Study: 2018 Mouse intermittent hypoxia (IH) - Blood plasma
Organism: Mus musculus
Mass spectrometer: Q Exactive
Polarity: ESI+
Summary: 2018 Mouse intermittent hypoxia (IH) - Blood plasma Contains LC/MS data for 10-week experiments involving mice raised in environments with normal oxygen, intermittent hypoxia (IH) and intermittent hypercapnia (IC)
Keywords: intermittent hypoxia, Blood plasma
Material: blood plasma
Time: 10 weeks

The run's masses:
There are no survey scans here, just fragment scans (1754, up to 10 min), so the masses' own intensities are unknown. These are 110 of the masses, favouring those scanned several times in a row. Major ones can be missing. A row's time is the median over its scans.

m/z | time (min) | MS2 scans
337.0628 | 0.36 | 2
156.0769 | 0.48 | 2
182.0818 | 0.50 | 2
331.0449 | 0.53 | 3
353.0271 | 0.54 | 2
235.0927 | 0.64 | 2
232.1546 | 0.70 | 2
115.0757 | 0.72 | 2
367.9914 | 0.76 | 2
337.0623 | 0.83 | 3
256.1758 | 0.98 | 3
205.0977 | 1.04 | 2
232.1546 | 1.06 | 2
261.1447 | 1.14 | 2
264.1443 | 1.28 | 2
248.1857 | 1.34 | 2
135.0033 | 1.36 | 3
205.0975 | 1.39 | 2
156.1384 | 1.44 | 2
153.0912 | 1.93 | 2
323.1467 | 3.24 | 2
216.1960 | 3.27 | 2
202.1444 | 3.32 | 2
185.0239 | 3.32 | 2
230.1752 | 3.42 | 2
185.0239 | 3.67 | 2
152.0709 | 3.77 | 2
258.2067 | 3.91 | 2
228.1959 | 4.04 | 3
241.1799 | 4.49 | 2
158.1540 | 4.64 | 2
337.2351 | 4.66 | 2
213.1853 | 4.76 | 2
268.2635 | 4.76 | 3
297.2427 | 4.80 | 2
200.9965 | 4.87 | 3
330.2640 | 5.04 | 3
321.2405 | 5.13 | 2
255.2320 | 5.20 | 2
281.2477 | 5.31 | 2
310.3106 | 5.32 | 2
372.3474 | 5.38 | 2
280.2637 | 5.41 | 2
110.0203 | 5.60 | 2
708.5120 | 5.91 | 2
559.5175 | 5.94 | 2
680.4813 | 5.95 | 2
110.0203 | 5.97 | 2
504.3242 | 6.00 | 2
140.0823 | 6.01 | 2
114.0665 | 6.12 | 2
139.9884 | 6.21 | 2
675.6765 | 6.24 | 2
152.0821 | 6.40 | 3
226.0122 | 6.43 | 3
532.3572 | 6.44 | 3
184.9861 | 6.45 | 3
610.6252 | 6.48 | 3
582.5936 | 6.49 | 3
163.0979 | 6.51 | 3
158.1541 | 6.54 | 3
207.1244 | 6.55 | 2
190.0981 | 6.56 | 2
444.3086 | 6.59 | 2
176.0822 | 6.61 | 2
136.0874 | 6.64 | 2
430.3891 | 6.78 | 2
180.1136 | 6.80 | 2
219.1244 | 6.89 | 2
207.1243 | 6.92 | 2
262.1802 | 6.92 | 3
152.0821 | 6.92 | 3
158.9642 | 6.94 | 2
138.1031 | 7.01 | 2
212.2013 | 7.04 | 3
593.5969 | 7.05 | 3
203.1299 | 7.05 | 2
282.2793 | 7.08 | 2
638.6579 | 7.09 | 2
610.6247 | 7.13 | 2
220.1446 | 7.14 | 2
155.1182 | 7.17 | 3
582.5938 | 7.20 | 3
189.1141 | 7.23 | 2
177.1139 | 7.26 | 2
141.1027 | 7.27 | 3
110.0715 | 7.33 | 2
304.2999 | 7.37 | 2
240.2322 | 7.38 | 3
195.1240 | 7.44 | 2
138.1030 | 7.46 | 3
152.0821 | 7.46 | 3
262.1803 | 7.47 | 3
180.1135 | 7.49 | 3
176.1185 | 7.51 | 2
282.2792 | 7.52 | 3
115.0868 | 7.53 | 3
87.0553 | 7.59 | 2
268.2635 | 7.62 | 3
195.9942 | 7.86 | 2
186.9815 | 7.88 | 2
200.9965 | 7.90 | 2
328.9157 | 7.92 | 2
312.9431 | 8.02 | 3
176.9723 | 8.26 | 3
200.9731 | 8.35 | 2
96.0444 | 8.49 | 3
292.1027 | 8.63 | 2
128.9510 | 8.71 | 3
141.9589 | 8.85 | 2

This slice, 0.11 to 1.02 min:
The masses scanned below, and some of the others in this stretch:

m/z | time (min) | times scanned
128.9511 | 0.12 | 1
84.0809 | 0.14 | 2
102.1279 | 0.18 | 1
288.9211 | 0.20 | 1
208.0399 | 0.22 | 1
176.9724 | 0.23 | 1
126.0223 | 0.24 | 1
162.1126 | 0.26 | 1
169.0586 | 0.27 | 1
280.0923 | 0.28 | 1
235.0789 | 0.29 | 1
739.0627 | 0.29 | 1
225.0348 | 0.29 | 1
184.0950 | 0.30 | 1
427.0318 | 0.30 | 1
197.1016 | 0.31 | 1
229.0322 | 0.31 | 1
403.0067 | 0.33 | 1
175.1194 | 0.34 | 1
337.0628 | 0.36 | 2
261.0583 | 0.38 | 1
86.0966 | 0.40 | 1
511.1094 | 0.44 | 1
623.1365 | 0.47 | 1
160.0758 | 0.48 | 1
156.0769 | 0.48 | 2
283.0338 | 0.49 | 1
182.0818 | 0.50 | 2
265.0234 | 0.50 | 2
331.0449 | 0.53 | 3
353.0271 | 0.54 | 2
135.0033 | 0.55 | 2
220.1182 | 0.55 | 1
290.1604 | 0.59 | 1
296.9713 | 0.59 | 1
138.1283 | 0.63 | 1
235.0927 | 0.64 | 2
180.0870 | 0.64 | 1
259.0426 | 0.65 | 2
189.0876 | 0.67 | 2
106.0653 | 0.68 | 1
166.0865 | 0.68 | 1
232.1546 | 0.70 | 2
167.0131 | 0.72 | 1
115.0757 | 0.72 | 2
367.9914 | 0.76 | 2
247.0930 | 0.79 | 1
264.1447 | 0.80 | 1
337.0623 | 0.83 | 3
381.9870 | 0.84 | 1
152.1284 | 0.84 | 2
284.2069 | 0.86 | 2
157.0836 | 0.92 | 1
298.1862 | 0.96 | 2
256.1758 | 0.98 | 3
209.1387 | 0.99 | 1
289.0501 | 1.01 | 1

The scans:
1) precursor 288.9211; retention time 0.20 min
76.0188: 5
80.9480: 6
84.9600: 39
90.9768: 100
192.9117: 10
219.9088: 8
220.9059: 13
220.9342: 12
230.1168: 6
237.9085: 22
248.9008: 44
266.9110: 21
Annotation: Reads as inorganic or metal-containing ion.

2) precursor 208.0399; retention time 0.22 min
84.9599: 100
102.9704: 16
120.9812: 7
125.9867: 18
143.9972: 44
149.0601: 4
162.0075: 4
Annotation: Probably not a sample metabolite as such: calcium adduct ion, CaC7H10N3O2+.

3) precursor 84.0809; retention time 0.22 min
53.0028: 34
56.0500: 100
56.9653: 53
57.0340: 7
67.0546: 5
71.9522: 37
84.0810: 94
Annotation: Ion formula C5H10N+; adduct and structure open.

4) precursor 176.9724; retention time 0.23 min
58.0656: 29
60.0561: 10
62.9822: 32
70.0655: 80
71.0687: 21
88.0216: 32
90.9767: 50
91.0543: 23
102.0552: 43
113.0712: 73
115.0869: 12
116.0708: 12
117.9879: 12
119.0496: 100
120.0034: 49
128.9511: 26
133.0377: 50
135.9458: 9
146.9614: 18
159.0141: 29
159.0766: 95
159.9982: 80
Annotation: Neutral losses: CH2O to 146.9614. Formula: undetermined. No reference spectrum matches.

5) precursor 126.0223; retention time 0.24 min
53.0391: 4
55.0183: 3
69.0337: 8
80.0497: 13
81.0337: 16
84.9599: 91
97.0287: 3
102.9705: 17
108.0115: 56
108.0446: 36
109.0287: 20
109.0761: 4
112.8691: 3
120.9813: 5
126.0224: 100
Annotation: Ion formula C2H8NO3S+; adduct and structure open. Some main peaks are unassigned, so the spectrum may be mixed.

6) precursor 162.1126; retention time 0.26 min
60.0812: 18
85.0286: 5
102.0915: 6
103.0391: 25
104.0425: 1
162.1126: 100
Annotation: Ion formula C7H16NO3+; adduct and structure open.
Peak formulas, by exact mass:
  60.0812 C3H10N+
  85.0286 C4H5O2+
  102.0915 C5H12NO+
  103.0391 C4H7O3+
  162.1126 C7H16NO3+ (precursor)

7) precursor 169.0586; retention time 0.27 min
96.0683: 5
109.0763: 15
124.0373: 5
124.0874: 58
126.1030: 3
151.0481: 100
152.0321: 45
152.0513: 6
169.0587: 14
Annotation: Glutamine, NC(=O)CCC(N)C(=O)O; C5H10N2O3, [M+Na]+. No standard was run. Likely class: Carboxylic acids and derivatives.
Peak formulas, by exact mass:
  124.0373 C4H7NNaO2+
  151.0481 C5H8N2NaO2+
  152.0321 C5H7NNaO3+
  169.0587 C5H10N2NaO3+ (precursor)
Chance of each structure for C5H10N2O3 [M+Na]+:
  Glutamine, NC(=O)CCC(N)C(=O)O, p=0.94
  not listed, p=0.06

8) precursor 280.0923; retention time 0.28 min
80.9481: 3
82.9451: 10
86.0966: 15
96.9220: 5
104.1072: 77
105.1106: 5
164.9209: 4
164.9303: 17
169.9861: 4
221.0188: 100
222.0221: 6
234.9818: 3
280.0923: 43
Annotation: [M+Na]+ of C8H20NO6P, probably Glycero-3-phosphocholine, C[N+](C)(C)CCOP(=O)([O-])OCC(O)CO. Likely class: Glycerophospholipids. A better scan would help confirm this.
Peak formulas, by exact mass:
  86.0966 C5H12N+
  104.1072 C5H14NO+ choline
  221.0188 C5H11NaO6P+ (piece *CCOP(=O)([O-])OCC(O)CO)
  280.0923 C8H20NNaO6P+ (precursor)
Chance of each structure for C8H20NO6P [M+Na]+:
  Glycero-3-phosphocholine, C[N+](C)(C)CCOP(=O)([O-])OCC(O)CO, p=0.80
  beta-glycerylphosphocholine, C[N+](C)(C)CCOP(=O)([O-])OC(CO)CO, p=0.03
  not listed, p=0.17

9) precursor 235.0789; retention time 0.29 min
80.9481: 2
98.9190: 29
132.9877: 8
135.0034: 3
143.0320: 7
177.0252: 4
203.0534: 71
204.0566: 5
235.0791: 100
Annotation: C7H16NaO7+; most likely C7H16O7 as [M+Na]+. No structure assigned.
Peak formulas, by exact mass:
  143.0320 C4H8NaO4+
  203.0534 C6H12NaO6+
  235.0791 C7H16NaO7+ (precursor)
Chance of each structure for C7H16O7 [M+Na]+:
  1-methoxyhexane-1,2,3,4,5,6-hexol, COC(O)C(O)C(O)C(O)C(O)CO, p=0.10
  COC(O)(CO)C(O)C(O)C(O)CO (in silico), p=0.03
  not listed, p=0.87

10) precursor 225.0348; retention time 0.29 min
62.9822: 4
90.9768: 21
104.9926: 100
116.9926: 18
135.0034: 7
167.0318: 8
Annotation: Candidate ion formulas, none certain: C7H14O4PS+ 0.36. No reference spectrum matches.

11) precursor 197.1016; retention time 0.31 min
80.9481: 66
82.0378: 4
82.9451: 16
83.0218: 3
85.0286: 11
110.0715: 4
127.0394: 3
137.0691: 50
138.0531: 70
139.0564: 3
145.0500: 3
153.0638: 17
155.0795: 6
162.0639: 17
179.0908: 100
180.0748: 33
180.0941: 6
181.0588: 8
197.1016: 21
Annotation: C6H14N4NaO2+; most likely C6H14N4O2 as [M+Na]+. No structure assigned. Likely class: Carboxylic acids and derivatives.
Peak formulas, by exact mass:
  85.0286 C4H5O2+
  110.0715 C5H8N3+
  137.0691 C5H10N2NaO+
  138.0531 C5H9NNaO2+
  153.0638 C5H10N2NaO2+
  155.0795 C5H12N2NaO2+
  179.0908 C6H12N4NaO+
  180.0748 C6H11N3NaO2+
  197.1016 C6H14N4NaO2+ (precursor)
Chance of each structure for C6H14N4O2 [M+Na]+:
  Arginine, NC(N)=NCCCC(N)C(=O)O, p=0.28
  not listed, p=0.72

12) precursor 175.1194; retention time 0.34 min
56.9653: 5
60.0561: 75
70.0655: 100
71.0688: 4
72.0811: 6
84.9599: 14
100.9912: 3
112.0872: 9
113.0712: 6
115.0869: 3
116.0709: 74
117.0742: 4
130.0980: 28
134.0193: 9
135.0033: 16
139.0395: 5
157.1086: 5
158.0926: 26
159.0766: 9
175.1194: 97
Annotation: Comes out with scan 11, and the two masses fit one molecule, C6H14N4O2, as [M+Na]+ there and [M+H]+ here. [M+H]+, C6H14N4O2, N=C(N)NCCCC(N)C(=O)O, Arginine [level 2].
Peak formulas, by exact mass:
  70.0655 C4H8N+
  72.0811 C4H10N+
  112.0872 C5H10N3+
  113.0712 C5H9N2O+
  115.0869 C5H11N2O+
  116.0709 C5H10NO2+ (piece *CCCC(N)C(=O)O)
  130.0980 C5H12N3O+
  157.1086 C6H13N4O+
  158.0926 C6H12N3O2+
  175.1194 C6H15N4O2+ (precursor)

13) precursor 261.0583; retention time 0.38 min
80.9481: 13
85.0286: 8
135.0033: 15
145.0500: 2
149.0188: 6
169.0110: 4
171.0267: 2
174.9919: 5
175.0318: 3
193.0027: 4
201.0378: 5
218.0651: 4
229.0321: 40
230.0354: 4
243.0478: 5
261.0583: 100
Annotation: C8H14NaO8+; most likely C8H14O8 as [M+Na]+. No structure assigned.
Peak formulas, by exact mass:
  85.0286 C4H5O2+
  145.0500 C6H9O4+
  169.0110 C5H6NaO5+
  171.0267 C5H8NaO5+
  201.0378 C6H10NaO6+
  229.0321 C7H10NaO7+
  243.0478 C8H12NaO7+
  261.0583 C8H14NaO8+ (precursor)

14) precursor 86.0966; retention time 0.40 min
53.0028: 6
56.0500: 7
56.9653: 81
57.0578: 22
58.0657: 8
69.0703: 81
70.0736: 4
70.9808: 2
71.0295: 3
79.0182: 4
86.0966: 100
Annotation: Ion formula C5H12N+; adduct and structure open.
Peak formulas, by exact mass:
  56.0500 C3H6N+
  58.0657 C3H8N+
  69.0703 C5H9+
  86.0966 C5H12N+ (precursor)
Chance of each structure:
  1-amino-2-methylbutan-2-ol, CCC(C)(O)CN as [M+H-H2O]+, p=0.05
  2-methylbutan-1-imine, CCC(C)C=N as [M+H]+, p=0.05
  not listed, p=0.90

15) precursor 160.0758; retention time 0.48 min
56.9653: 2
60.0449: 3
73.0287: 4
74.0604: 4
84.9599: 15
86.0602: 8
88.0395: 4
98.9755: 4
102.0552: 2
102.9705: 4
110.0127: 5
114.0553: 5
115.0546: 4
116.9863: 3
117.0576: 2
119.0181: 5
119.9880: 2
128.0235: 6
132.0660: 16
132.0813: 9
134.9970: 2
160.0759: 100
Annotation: C10H10NO+; most likely C10H9NO as [M+H]+. No structure assigned.

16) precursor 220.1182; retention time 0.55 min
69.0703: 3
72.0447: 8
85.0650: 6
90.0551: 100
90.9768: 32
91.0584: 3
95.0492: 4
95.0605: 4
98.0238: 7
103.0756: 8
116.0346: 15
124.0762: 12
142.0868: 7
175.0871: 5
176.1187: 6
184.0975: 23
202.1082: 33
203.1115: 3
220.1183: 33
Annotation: [M+H]+, C9H17NO5, CC(C)(CO)C(O)C(=O)NCCC(=O)O, pantothenic acid [level 2].
Peak formulas, by exact mass:
  69.0703 C5H9+
  72.0447 C3H6NO+
  85.0650 C5H9O+
  90.0551 C3H8NO2+
  95.0492 C6H7O+
  98.0238 C4H4NO2+
  103.0756 C5H11O2+ (piece *C(O)C(C)(C)CO)
  116.0346 C4H6NO3+ (piece *C(=O)NCCC(=O)O)
  124.0762 C7H10NO+
  142.0868 C7H12NO2+
  184.0975 C9H14NO3+
  202.1082 C9H16NO4+
  220.1183 C9H18NO5+ (precursor)

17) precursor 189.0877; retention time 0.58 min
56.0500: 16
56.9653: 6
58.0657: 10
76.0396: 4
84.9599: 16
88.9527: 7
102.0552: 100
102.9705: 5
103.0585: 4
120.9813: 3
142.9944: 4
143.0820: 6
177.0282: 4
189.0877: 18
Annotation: Ion formula C7H13N2O4+; adduct and structure open. Possibly formed in the source.
Peak formulas, by exact mass:
  56.0500 C3H6N+
  58.0657 C3H8N+
  102.0552 C4H8NO2+
  143.0820 C6H11N2O2+
  189.0877 C7H13N2O4+ (precursor)

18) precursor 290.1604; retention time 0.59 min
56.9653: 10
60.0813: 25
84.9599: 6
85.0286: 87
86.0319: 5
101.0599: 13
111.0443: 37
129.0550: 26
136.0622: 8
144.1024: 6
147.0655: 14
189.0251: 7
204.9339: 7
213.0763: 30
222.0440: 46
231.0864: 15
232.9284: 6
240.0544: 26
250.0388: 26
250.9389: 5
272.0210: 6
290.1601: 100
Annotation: acylcarnitine; CAR 6:1;O2; C13H23NO6; [M+H]+.
Peak formulas, by exact mass:
  60.0813 C3H10N+
  85.0286 C4H5O2+
  101.0599 C5H9O2+
  111.0443 C6H7O2+
  129.0550 C6H9O3+
  144.1024 C7H14NO2+
  147.0655 C6H11O4+
  213.0763 C10H13O5+
  231.0864 C10H15O6+
  290.1601 C13H24NO6+ (precursor)

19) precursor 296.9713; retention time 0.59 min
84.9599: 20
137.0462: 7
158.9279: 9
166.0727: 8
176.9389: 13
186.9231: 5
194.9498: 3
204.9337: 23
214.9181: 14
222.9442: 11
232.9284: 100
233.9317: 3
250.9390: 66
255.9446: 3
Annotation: Reads as inorganic or metal-containing ion.

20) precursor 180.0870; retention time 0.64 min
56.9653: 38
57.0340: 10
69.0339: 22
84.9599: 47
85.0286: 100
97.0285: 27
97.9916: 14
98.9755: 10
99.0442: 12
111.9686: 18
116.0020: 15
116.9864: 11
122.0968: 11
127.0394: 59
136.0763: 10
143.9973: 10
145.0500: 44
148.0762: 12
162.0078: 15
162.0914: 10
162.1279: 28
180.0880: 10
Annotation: Ion formula C6H14NO5+; adduct and structure open.
Peak formulas, by exact mass:
  57.0340 C3H5O+
  69.0339 C4H5O+
  85.0286 C4H5O2+
  97.0285 C5H5O2+
  99.0442 C5H7O2+
  127.0394 C6H7O3+
  145.0500 C6H9O4+
  180.0880 C6H14NO5+ (precursor)

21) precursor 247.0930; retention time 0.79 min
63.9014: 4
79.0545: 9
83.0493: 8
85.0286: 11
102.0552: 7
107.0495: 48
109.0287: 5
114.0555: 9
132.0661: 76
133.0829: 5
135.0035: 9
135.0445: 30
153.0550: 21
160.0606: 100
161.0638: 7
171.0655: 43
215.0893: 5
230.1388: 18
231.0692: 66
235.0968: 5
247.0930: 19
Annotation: Ion formula C9H15N2O6+; adduct and structure open. Likely class: Carboxylic acids and derivatives.
Peak formulas, by exact mass:
  79.0545 C6H7+
  83.0493 C5H7O+
  85.0286 C4H5O2+
  102.0552 C4H8NO2+
  107.0495 C7H7O+
  109.0287 C6H5O2+
  114.0555 C5H8NO2+
  132.0661 C5H10NO3+
  135.0035 C2H3N2O5+
  135.0445 C8H7O2+
  153.0550 C8H9O3+
  160.0606 C6H10NO4+
  171.0655 C8H11O4+
  247.0930 C9H15N2O6+ (precursor)
Chance of each structure:
  O=C(O)CN(CO)CCN(CC(=O)O)CC(=O)O as [M+H-H2O]+, p=0.08
  C=[N+](CCN(CC(=O)O)CC(=O)O)CC(=O)O as [M]+, p=0.04
  not listed, p=0.88

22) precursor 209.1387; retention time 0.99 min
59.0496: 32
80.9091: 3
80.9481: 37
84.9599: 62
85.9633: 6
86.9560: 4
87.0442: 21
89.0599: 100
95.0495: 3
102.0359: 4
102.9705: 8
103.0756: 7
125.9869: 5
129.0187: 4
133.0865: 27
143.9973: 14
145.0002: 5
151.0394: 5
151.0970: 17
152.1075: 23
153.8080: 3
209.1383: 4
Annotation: C9H21O5+; most likely C9H20O5 as [M+H]+. No structure assigned. Likely class: Organooxygen compounds.
Peak formulas, by exact mass:
  59.0496 C3H7O+
  87.0442 C4H7O2+
  89.0599 C4H9O2+
  103.0756 C5H11O2+
  133.0865 C6H13O3+
  151.0970 C6H15O4+
  209.1383 C9H21O5+ (precursor)
Chance of each structure for C9H20O5 [M+H]+:
  COCCOCCOCCOCCO, p=0.06
  2-[2-[2-(2-hydroxyethoxy)ethoxy]ethoxy]propan-1-ol, CC(CO)OCCOCCOCCO (in silico), p=0.03
  3-[2-[2-(2-hydroxyethoxy)ethoxy]ethoxy]propan-1-ol, OCCCOCCOCCOCCO (in silico), p=0.03
  not listed, p=0.88

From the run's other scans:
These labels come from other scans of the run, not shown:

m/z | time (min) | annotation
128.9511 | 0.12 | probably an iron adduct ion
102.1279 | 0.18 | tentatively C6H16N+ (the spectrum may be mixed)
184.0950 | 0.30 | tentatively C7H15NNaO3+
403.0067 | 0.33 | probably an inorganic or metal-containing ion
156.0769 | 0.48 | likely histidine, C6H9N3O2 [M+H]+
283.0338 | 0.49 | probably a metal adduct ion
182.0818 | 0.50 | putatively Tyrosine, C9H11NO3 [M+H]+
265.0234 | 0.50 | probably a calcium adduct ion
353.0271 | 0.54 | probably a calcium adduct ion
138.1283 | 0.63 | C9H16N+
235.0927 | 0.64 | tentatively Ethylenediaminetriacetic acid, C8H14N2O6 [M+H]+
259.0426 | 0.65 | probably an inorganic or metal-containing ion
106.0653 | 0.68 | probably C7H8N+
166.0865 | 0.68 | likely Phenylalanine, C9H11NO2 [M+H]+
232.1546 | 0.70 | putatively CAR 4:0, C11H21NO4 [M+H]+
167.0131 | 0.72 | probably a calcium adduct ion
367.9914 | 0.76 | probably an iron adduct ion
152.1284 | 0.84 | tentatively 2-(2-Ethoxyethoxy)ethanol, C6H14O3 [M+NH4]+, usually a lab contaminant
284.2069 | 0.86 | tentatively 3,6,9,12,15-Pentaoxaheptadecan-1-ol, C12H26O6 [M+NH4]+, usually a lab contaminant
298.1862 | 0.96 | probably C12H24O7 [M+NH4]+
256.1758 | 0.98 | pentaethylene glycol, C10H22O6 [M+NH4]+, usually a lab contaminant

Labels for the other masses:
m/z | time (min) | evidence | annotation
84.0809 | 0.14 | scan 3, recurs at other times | probably C5H10N+ (perhaps background, or a peak's tail)
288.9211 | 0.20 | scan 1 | probably an inorganic or metal-containing ion
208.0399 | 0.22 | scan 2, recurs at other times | probably a calcium adduct ion (perhaps background, or a peak's tail)
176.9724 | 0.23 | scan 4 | unknown
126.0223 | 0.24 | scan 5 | probably C2H8NO3S+ (the spectrum may be mixed)
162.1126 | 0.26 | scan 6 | C7H16NO3+
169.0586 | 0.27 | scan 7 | Glutamine, C5H10N2O3 [M+Na]+
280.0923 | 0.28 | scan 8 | likely Glycero-3-phosphocholine, C8H20NO6P [M+Na]+
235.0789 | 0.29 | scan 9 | probably C7H16O7 [M+Na]+
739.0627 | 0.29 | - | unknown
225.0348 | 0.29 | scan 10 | unknown
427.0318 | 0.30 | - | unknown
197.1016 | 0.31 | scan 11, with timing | probably [M+Na]+ of the molecule that gives 175.1194 (putatively Arginine)
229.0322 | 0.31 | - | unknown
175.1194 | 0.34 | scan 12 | putatively Arginine, C6H14N4O2 [M+H]+
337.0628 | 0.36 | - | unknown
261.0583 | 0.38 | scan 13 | probably C8H14O8 [M+Na]+
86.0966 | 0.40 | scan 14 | C5H12N+
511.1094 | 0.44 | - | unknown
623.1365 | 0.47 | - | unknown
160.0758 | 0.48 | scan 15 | probably C10H9NO [M+H]+
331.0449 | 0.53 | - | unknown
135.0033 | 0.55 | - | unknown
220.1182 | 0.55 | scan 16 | putatively pantothenic acid, C9H17NO5 [M+H]+
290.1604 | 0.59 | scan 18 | CAR 6:1;O2, C13H23NO6 [M+H]+
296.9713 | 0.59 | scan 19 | probably an inorganic or metal-containing ion
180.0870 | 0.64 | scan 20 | C6H14NO5+
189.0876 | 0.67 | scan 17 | C7H13N2O4+
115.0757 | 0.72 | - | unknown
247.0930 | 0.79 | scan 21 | C9H15N2O6+
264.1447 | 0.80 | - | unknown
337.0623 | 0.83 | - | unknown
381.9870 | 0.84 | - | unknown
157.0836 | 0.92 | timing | probably [M+Na]+ of the molecule that gives 152.1284 (tentatively 2-(2-Ethoxyethoxy)ethanol), usually a lab contaminant
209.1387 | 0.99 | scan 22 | probably C9H20O5 [M+H]+
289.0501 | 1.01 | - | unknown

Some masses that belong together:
- At 0.34 min, 2 masses probably come from one molecule, putatively Arginine (C6H14N4O2): 175.1194 [M+H]+ and 197.1016 [M+Na]+.
- At 0.84 min, 2 masses probably come from one molecule, tentatively 2-(2-Ethoxyethoxy)ethanol (C6H14O3), usually a lab contaminant: 152.1284 [M+NH4]+ and 157.0836 [M+Na]+.